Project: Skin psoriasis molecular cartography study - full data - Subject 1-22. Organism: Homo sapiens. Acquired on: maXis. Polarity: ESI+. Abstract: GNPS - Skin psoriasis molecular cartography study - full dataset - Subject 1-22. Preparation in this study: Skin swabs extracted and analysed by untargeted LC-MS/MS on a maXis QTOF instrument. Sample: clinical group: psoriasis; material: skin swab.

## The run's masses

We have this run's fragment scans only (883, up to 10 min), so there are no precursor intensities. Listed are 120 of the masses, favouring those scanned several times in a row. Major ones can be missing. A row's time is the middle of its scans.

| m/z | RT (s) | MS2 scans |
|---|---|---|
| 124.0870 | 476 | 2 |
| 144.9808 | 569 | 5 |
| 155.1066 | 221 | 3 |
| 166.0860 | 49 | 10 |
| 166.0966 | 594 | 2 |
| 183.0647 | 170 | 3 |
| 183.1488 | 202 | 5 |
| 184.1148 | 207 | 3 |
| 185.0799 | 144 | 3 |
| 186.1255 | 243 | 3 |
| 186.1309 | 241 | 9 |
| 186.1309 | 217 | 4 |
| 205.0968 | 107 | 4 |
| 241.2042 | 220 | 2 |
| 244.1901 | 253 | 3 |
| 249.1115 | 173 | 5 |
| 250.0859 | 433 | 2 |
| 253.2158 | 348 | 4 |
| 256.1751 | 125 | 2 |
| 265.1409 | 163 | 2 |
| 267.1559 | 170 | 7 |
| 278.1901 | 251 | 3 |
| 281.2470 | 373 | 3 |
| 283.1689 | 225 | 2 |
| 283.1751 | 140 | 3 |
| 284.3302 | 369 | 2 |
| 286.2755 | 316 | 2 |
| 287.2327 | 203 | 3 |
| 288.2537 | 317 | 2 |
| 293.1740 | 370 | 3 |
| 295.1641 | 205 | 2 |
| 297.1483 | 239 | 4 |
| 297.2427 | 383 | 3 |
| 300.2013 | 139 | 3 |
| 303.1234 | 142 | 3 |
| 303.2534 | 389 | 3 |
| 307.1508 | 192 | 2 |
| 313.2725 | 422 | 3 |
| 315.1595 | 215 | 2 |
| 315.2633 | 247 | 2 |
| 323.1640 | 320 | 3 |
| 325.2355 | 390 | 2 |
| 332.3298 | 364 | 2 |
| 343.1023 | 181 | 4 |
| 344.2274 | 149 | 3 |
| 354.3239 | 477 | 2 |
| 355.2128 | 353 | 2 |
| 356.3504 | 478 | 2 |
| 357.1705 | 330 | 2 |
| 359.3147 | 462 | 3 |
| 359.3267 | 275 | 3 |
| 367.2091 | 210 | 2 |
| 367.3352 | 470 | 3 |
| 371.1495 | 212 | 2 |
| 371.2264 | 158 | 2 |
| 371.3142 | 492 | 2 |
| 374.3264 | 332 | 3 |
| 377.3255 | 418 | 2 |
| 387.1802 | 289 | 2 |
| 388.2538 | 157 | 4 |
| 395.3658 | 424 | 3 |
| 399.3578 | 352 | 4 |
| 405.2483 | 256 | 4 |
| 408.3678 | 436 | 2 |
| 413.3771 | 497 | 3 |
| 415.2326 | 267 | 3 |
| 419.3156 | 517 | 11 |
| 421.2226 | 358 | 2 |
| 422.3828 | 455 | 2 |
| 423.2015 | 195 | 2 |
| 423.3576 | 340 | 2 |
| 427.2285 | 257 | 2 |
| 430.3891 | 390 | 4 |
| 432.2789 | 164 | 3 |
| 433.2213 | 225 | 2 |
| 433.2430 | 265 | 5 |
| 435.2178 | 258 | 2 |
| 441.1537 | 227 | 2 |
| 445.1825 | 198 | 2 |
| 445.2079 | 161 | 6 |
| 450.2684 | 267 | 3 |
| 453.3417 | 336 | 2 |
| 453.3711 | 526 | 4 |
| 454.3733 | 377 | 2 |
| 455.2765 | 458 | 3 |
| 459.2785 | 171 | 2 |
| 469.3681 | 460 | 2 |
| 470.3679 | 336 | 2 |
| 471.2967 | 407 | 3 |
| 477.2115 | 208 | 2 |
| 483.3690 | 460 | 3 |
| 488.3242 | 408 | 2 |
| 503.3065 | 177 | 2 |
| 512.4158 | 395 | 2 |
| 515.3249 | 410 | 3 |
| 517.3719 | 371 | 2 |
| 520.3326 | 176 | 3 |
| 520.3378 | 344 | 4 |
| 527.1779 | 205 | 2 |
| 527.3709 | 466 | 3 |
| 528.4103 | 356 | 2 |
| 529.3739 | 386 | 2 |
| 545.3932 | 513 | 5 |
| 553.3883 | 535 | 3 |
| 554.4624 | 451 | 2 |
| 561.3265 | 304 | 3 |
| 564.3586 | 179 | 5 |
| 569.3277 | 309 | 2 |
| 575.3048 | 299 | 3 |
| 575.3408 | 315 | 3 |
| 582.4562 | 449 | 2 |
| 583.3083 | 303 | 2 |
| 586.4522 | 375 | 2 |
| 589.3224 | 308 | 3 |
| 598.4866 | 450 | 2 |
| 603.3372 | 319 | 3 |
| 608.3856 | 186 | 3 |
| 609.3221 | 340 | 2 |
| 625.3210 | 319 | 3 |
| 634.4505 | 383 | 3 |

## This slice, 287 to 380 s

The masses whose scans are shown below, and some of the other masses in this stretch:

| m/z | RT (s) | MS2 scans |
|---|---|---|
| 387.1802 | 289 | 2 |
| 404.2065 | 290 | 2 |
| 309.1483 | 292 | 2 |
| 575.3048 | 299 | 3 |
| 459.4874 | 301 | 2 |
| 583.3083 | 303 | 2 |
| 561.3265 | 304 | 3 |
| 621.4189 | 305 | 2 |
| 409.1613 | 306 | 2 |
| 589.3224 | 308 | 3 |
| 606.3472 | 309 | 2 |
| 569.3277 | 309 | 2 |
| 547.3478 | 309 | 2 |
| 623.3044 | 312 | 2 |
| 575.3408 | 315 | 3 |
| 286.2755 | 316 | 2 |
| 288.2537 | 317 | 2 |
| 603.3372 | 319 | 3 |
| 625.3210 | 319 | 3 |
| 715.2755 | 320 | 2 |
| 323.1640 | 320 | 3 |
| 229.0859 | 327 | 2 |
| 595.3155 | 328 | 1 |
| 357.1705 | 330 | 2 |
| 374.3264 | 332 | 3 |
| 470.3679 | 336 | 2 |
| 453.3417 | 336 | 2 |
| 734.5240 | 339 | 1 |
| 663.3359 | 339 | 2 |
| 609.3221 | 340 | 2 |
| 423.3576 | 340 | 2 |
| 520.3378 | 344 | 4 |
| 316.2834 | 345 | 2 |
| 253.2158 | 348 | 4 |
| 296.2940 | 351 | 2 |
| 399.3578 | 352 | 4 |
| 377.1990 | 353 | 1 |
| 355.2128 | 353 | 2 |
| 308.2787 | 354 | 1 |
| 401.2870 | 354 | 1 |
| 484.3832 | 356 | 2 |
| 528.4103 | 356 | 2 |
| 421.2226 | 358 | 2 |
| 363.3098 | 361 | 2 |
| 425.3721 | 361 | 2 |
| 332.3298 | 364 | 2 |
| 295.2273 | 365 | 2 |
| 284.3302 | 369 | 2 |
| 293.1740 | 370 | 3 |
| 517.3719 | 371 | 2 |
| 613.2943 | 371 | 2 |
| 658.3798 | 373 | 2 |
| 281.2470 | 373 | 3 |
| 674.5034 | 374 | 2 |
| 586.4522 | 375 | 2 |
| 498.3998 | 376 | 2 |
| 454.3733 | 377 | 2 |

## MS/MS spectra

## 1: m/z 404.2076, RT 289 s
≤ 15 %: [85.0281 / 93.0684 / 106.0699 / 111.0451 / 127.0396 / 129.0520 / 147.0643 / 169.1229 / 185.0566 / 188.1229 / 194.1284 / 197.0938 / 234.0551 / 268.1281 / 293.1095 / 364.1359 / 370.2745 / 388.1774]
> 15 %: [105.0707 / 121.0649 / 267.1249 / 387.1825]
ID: C22H30NO6+; most likely C22H26O6 as [M+NH4]+. No structure assigned. Estimated probability 0.95.
Possible structures for C22H26O6 [M+NH4]+ (probability): Cc1ccc(C2OC3COC(c4ccc(C)cc4)OC3C(C(O)CO)O2)cc1, p=0.47; Cc1cccc(C2OC3COC(c4cccc(C)c4)OC3C(C(O)CO)O2)c1, p=0.06; Cc1ccccc1C1OC2COC(c3ccccc3C)OC2C(C(O)CO)O1, p=0.05; Cc1ccc(C2OCC(C3OC(c4ccc(C)cc4)OC3C(O)CO)O2)cc1, p=0.04; something else, p=0.38
Annotated peaks: 85.0281 = C4H5O2+; 105.0707 = C8H9+; 111.0451 = C6H7O2+; 121.0649 = C8H9O+; 147.0643 = C6H11O4+; 169.1229 = C10H17O2+; 267.1249 = C17H17NO2+•; 387.1825 = C22H27O6+; 388.1774 = C21H26NO6+

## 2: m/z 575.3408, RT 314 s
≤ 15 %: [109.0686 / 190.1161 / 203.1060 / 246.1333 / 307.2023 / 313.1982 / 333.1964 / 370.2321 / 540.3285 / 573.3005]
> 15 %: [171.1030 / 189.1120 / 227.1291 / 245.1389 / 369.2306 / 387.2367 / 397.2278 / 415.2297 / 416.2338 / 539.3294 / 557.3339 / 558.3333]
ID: C29H51O11+; most likely C29H50O11 as [M+H]+. No structure assigned. Estimated probability 0.92.
Annotated peaks: 189.1120 = C9H17O4+; 203.1060 = C13H15O2+; 227.1291 = C12H19O4+; 245.1389 = C12H21O5+; 313.1982 = C17H29O5+; 387.2367 = C20H35O7+; 415.2297 = C21H35O8+; 540.3285 = C29H48O9+•; 557.3339 = C29H49O10+

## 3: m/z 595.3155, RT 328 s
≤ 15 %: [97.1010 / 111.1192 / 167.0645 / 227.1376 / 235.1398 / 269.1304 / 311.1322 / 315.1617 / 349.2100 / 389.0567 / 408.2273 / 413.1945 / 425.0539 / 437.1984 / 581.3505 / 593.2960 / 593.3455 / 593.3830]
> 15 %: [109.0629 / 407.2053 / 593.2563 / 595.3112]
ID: Low-mass fragments fit 97.1010 C7H13+.

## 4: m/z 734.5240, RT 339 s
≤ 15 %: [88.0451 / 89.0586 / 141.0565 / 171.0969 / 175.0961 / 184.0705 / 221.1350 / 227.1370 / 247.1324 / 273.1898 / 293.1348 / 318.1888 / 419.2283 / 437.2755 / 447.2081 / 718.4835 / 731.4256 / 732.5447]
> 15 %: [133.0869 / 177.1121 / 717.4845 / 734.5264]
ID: Low-mass fragments fit 89.0586 C4H9O2+.

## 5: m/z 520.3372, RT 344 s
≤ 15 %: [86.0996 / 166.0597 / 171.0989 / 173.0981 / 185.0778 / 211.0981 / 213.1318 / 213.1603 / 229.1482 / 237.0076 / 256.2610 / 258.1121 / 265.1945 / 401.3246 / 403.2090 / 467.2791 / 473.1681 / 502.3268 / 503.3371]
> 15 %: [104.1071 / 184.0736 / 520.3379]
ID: [M+H]+ of LPC 18:2, C26H50NO7P (rule-based lipid annotation).
Annotated peaks: 104.1071 = C5H14NO+; 184.0736 = C5H15NO4P+; 502.3268 = C26H49NO6P+; 520.3379 = precursor

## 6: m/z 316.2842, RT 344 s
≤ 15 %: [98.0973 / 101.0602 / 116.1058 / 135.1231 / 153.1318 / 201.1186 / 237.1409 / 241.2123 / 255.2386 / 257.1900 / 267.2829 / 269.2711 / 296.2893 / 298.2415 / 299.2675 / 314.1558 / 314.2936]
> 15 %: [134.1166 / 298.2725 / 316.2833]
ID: C18H38NO3+; most likely C18H37NO3 as [M+H]+. No structure assigned. Estimated probability 0.94.
Possible structures for C18H37NO3 [M+H]+ (probability): N,N-bis(3-hydroxypropyl)dodecanamide, CCCCCCCCCCCC(=O)N(CCCO)CCCO, p=0.16; N,N-bis(2-hydroxypropyl)dodecanamide, CCCCCCCCCCCC(=O)N(CC(C)O)CC(C)O, p=0.12; something else, p=0.72
Annotated peaks: 98.0973 = C6H12N+; 101.0602 = C5H9O2+; 116.1058 = C6H14NO+; 134.1166 = C6H16NO2+; 298.2725 = C18H36NO2+; 316.2833 = precursor

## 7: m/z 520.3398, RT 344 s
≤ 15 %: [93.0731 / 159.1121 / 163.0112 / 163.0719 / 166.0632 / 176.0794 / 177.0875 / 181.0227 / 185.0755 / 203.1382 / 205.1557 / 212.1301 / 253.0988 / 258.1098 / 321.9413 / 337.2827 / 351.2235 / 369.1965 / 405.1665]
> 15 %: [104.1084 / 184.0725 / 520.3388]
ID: Fragments are those of a lysophosphatidylcholine. Mass fits LPC 18:2, C26H50NO7P, as [M+H]+. The chain is known only by its carbons and double bonds.
Annotated peaks: 184.0725 = C5H15NO4P+; 258.1098 = C8H21NO6P+; 520.3388 = precursor

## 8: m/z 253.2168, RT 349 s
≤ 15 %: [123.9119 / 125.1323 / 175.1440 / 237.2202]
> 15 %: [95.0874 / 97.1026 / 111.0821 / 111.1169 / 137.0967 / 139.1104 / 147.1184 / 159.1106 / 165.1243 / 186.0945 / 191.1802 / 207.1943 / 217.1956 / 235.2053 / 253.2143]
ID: C16H29O2+; most likely C16H28O2 as [M+H]+. No structure assigned. Estimated probability 0.91.
Annotated peaks: 111.1169 = C8H15+; 125.1323 = C9H17+; 137.0967 = C9H13O+; 139.1104 = C9H15O+; 191.1802 = C14H23+; 217.1956 = C16H25+; 235.2053 = C16H27O+; 253.2143 = precursor

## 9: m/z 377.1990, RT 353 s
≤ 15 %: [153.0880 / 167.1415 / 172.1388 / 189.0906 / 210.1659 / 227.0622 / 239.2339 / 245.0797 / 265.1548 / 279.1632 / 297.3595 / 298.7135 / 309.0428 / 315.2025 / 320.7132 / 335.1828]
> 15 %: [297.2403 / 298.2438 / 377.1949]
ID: C16H34NaO6S+; most likely C16H34O6S as [M+Na]+. No structure assigned. This scan alone may not settle the call. Estimated probability 0.76.
Possible structures for C16H34O6S [M+Na]+ (probability): 2-(2-dodecoxyethoxy)ethyl hydrogen sulfate, CCCCCCCCCCCCOCCOCCOS(=O)(=O)O, p=0.33; something else, p=0.67
Annotated peaks: 153.0880 = C7H14NaO2+; 167.1415 = C9H20NaO+; 245.0797 = C9H18NaO4S+; 279.1632 = C13H27O4S+; 297.2403 = C16H34NaO3+; 377.1949 = precursor

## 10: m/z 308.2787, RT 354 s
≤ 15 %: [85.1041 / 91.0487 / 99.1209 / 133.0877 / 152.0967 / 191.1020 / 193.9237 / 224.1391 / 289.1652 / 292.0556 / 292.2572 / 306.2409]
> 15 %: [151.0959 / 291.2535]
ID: C16H38NO4+; most likely C16H34O4 as [M+NH4]+. No structure assigned. This scan alone may not settle the call. Estimated probability 0.92.
Possible structures for C16H34O4 [M+NH4]+ (probability): 2-[2-(2-decoxyethoxy)ethoxy]ethanol, CCCCCCCCCCOCCOCCOCCO, p=0.12; 2-[2-[2-(7-methylnonoxy)ethoxy]ethoxy]ethanol, CCC(C)CCCCCCOCCOCCOCCO, p=0.04; 2-[2-[2-(8-methylnonoxy)ethoxy]ethoxy]ethanol, CC(C)CCCCCCCOCCOCCOCCO, p=0.03; something else, p=0.81
Annotated peaks: 151.0959 = C6H15O4+; 291.2535 = C16H35O4+

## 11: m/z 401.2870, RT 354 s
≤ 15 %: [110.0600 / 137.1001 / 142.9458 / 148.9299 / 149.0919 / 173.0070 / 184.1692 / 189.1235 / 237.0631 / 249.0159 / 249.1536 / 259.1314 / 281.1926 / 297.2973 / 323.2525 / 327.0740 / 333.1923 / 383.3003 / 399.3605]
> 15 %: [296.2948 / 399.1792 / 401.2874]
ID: The ion is C20H42NaO6+. Another ion of the same compound would help confirm this.

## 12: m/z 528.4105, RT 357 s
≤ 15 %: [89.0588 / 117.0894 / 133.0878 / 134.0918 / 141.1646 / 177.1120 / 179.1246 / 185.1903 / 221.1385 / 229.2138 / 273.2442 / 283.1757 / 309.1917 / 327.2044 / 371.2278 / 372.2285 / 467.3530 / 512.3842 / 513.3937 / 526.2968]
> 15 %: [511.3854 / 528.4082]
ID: C26H58NO9+; most likely C26H54O9 as [M+NH4]+. No structure assigned. Estimated probability 0.97.
Possible structures for C26H54O9 [M+NH4]+ (probability): CCCCCCCCCCOCCOCCOCCOCCOCCOCCOCCOCCO, p=0.48; CC(C)CCCCCCCOCCOCCOCCOCCOCCOCCOCCOCCO, p=0.05; CCCCCC(CCC)COCCOCCOCCOCCOCCOCCOCCOCCO, p=0.04; something else, p=0.43
Annotated peaks: 89.0588 = C4H9O2+; 177.1120 = C8H17O4+; 185.1903 = C12H25O+; 221.1385 = C10H21O5+; 371.2278 = C16H35O9+; 511.3854 = C26H55O9+; 528.4082 = precursor

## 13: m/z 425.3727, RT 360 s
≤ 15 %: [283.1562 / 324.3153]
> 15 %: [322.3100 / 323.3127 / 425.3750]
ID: Tentatively CCCCCCCCC=CCCCCCCCC(=O)NCCC[N+](C)(C)CC(=O)[O-] or a related isomer (C25H48N2O3, [M+H]+). Estimated probability 0.69.
Annotated peaks: 322.3100 = C21H40NO+; 425.3750 = precursor

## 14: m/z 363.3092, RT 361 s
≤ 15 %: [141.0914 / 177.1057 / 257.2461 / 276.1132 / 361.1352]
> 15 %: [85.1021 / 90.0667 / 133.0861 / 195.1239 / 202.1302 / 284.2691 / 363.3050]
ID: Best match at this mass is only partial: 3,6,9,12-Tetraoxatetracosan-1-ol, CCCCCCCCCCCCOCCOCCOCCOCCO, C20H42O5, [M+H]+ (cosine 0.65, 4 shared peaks). Ranked ion formulas (unconfirmed): C20H43O5+, score 0.51. Top candidate: [M+H]+ of C20H42O5. If C20H43O5+: assigned product ions: 257.2461 C16H33O2+, 195.1239 C8H19O5+, 141.0914 C8H13O2+, 85.1021 C6H13+.

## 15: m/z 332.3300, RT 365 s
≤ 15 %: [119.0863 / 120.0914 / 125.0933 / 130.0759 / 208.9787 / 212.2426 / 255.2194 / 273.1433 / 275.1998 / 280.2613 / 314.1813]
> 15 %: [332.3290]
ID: Ion formula probably C23H42N+.

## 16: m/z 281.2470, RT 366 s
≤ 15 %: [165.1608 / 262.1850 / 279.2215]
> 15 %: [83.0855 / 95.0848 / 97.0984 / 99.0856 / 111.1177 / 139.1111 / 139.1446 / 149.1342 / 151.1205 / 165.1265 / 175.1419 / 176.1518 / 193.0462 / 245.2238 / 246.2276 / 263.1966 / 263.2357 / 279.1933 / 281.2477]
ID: C18H33O2+; most likely C18H32O2 as [M+H]+. No structure assigned.

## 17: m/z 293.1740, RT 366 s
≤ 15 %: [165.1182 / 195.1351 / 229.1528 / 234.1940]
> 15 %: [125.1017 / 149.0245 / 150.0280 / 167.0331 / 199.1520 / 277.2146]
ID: Ion formula probably C17H25O4+.

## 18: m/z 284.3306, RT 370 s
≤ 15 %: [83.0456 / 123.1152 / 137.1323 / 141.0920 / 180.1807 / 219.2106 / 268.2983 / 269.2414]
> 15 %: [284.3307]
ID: The ion is C19H42N+.

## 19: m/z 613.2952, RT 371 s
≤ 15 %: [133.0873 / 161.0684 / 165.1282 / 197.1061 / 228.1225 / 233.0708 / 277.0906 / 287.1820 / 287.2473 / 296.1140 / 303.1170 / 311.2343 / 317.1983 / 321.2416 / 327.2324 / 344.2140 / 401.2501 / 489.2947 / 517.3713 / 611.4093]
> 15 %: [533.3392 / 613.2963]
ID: Mass differences fit SO3 to 533.3392. Low-mass fragments fit 165.1282 C11H17O+.

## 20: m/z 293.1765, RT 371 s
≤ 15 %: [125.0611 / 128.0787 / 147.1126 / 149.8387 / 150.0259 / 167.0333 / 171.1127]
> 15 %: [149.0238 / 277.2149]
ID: C17H25O4+; most likely C17H24O4 as [M+H]+. No structure assigned. This scan alone may not settle the call. Estimated probability 0.85.
Possible structures for C17H24O4 [M+H]+ (probability): CCCOC(=O)c1ccccc1C(=O)OC(C)CC(C)C, p=0.11; 2-(2,5-dimethylheptan-4-yloxycarbonyl)benzoic acid, CCC(C)C(CC(C)C)OC(=O)c1ccccc1C(=O)O, p=0.10; monoisononyl phthalate, CC(C)CCCCCCOC(=O)c1ccccc1C(=O)O, p=0.09; 2-(2-methyloctan-4-yloxycarbonyl)benzoic acid, CCCCC(CC(C)C)OC(=O)c1ccccc1C(=O)O, p=0.04; something else, p=0.66
Annotated peaks: 149.0238 = C8H5O3+; 167.0333 = C8H7O4+

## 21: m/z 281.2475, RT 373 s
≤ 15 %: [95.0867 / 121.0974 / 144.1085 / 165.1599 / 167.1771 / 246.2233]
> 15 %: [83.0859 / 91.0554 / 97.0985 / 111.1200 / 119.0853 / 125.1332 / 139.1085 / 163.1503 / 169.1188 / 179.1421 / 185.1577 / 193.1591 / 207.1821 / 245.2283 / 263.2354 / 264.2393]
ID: The ion is C18H33O2+.

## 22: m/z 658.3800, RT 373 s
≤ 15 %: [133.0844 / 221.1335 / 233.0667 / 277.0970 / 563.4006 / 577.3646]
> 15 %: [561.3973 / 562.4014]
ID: Ion formula probably C28H61NNaO12S+. Another ion of the same compound would help confirm this. Estimated probability 0.78.
Annotated peaks: 561.3973 = C28H58NaO9+

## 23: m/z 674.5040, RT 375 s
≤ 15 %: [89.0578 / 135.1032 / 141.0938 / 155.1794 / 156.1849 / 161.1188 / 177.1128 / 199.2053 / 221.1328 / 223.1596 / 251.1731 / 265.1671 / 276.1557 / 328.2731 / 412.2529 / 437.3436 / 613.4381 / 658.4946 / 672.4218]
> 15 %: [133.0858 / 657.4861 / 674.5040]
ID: The ion is C33H72NO12+. This scan alone may not settle the call. Estimated probability 0.92.
Annotated peaks: 133.0858 = C6H13O3+; 155.1794 = C11H23+; 161.1188 = C11H15N+•; 177.1128 = C8H17O4+; 199.2053 = C13H27O+; 221.1328 = C17H17+; 265.1671 = C15H23NO3+•; 437.3436 = C23H49O7+; 674.5040 = precursor

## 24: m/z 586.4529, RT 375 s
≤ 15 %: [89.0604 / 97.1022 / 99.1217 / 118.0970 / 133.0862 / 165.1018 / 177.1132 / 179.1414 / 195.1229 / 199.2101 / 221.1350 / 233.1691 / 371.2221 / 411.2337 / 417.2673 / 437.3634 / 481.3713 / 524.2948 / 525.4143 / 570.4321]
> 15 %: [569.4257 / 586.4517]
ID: Ion formula probably C29H64NO10+. Estimated probability 0.58.
Possible structures for C29H60O10 [M+NH4]+ (probability): CCCCCCCCCCCOCCOCCOCCOCCOCCOCCOCCOCCOCCO, p=0.21; something else, p=0.79
Annotated peaks: 89.0604 = C4H9O2+; 97.1022 = C7H13+; 133.0862 = C6H13O3+; 177.1132 = C8H17O4+; 195.1229 = C8H19O5+; 437.3634 = C27H49O4+; 481.3713 = C25H53O8+; 569.4257 = C29H61O10+; 586.4517 = precursor

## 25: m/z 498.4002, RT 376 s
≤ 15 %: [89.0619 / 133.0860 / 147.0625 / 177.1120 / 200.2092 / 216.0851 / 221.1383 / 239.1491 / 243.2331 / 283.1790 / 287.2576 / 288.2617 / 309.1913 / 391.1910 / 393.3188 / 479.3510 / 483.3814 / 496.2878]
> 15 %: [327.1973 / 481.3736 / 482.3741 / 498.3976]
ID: C25H56NO8+; most likely C25H52O8 as [M+NH4]+. No structure assigned. Estimated probability 0.87.
Possible structures for C25H52O8 [M+NH4]+ (probability): CCCCCCCCCCCOCCOCCOCCOCCOCCOCCOCCO, p=0.50; something else, p=0.50
Annotated peaks: 133.0860 = C6H13O3+; 177.1120 = C8H17O4+; 221.1383 = C10H21O5+; 239.1491 = C10H23O6+; 243.2331 = C15H31O2+; 481.3736 = C25H53O8+; 498.3976 = precursor

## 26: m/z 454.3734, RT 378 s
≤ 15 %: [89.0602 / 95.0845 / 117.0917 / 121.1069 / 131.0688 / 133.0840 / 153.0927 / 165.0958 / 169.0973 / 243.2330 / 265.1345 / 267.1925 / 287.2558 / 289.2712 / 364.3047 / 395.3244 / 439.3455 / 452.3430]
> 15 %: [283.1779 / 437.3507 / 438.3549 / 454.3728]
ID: The ion is C23H52NO7+. This scan alone may not settle the call.

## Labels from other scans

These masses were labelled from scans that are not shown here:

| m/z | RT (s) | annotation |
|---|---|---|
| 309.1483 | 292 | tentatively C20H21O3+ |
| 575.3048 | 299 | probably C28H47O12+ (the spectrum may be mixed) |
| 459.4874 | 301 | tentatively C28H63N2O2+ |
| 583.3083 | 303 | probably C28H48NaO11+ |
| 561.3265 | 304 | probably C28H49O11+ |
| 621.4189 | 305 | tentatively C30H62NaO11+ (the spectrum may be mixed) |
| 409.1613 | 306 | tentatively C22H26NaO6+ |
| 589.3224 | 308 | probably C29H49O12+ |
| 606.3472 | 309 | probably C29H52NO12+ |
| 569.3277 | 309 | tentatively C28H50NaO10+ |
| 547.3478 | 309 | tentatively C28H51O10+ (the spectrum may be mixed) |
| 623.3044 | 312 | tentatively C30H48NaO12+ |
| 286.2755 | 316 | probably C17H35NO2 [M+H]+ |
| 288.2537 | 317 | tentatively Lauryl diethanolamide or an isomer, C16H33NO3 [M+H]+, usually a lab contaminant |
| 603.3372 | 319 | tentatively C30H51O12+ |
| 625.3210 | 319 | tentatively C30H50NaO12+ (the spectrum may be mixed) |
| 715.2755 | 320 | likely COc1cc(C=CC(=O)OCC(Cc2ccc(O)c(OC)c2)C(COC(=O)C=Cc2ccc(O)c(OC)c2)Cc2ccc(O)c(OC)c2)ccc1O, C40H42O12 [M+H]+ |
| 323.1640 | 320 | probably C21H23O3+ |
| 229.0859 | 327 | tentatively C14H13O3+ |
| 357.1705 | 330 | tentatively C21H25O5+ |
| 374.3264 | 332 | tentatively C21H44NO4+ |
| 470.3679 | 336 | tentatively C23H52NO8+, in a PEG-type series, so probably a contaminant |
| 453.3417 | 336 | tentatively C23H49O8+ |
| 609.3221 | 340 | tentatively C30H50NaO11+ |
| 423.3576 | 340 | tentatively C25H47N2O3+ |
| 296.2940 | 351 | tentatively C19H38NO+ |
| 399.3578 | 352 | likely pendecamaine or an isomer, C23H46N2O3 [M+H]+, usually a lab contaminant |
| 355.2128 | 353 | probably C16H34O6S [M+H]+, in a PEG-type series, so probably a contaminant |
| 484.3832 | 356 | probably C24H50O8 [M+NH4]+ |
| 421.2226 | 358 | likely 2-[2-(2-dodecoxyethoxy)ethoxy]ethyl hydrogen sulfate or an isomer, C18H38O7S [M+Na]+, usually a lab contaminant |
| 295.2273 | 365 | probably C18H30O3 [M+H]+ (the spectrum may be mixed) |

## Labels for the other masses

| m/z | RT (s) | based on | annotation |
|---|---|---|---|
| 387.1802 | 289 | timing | probably [M+H]+ of the molecule that gives 404.2065 (C22H26O6) |
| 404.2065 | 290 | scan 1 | probably C22H26O6 [M+NH4]+ |
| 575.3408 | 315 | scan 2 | probably C29H50O11 [M+H]+ |
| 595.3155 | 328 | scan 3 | no label |
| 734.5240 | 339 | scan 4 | no label |
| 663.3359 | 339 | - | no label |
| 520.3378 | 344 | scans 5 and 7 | LPC 18:2, C26H50NO7P [M+H]+ |
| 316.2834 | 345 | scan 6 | probably C18H37NO3 [M+H]+ |
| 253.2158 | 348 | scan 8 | probably C16H28O2 [M+H]+ |
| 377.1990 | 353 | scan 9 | probably C16H34O6S [M+Na]+ |
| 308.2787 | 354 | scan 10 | probably C16H34O4 [M+NH4]+ |
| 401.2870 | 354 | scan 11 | probably C20H42NaO6+ |
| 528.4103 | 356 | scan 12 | probably C26H54O9 [M+NH4]+ |
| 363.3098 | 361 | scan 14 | no label |
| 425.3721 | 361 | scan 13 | tentatively CCCCCCCCC=CCCCCCCCC(=O)NCCC[N+](C)(C)CC(=O)[O-] or an isomer, C25H48N2O3 [M+H]+, usually a lab contaminant |
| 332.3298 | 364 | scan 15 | tentatively C23H42N+ |
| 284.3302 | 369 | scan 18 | probably C19H42N+ |
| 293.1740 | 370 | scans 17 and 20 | probably C17H24O4 [M+H]+ |
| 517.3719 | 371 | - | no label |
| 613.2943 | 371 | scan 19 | no label |
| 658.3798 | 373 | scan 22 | tentatively C28H61NNaO12S+ |
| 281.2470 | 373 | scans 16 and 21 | probably C18H32O2 [M+H]+ |
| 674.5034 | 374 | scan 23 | probably C33H72NO12+ |
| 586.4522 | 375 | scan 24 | tentatively C29H64NO10+ |
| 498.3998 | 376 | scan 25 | probably C25H52O8 [M+NH4]+ |
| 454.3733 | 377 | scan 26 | probably C23H52NO7+ |

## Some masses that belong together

- At 290 s, 2 masses probably come from one molecule, C22H26O6: 404.2065 [M+NH4]+ and 387.1802 [M+H]+.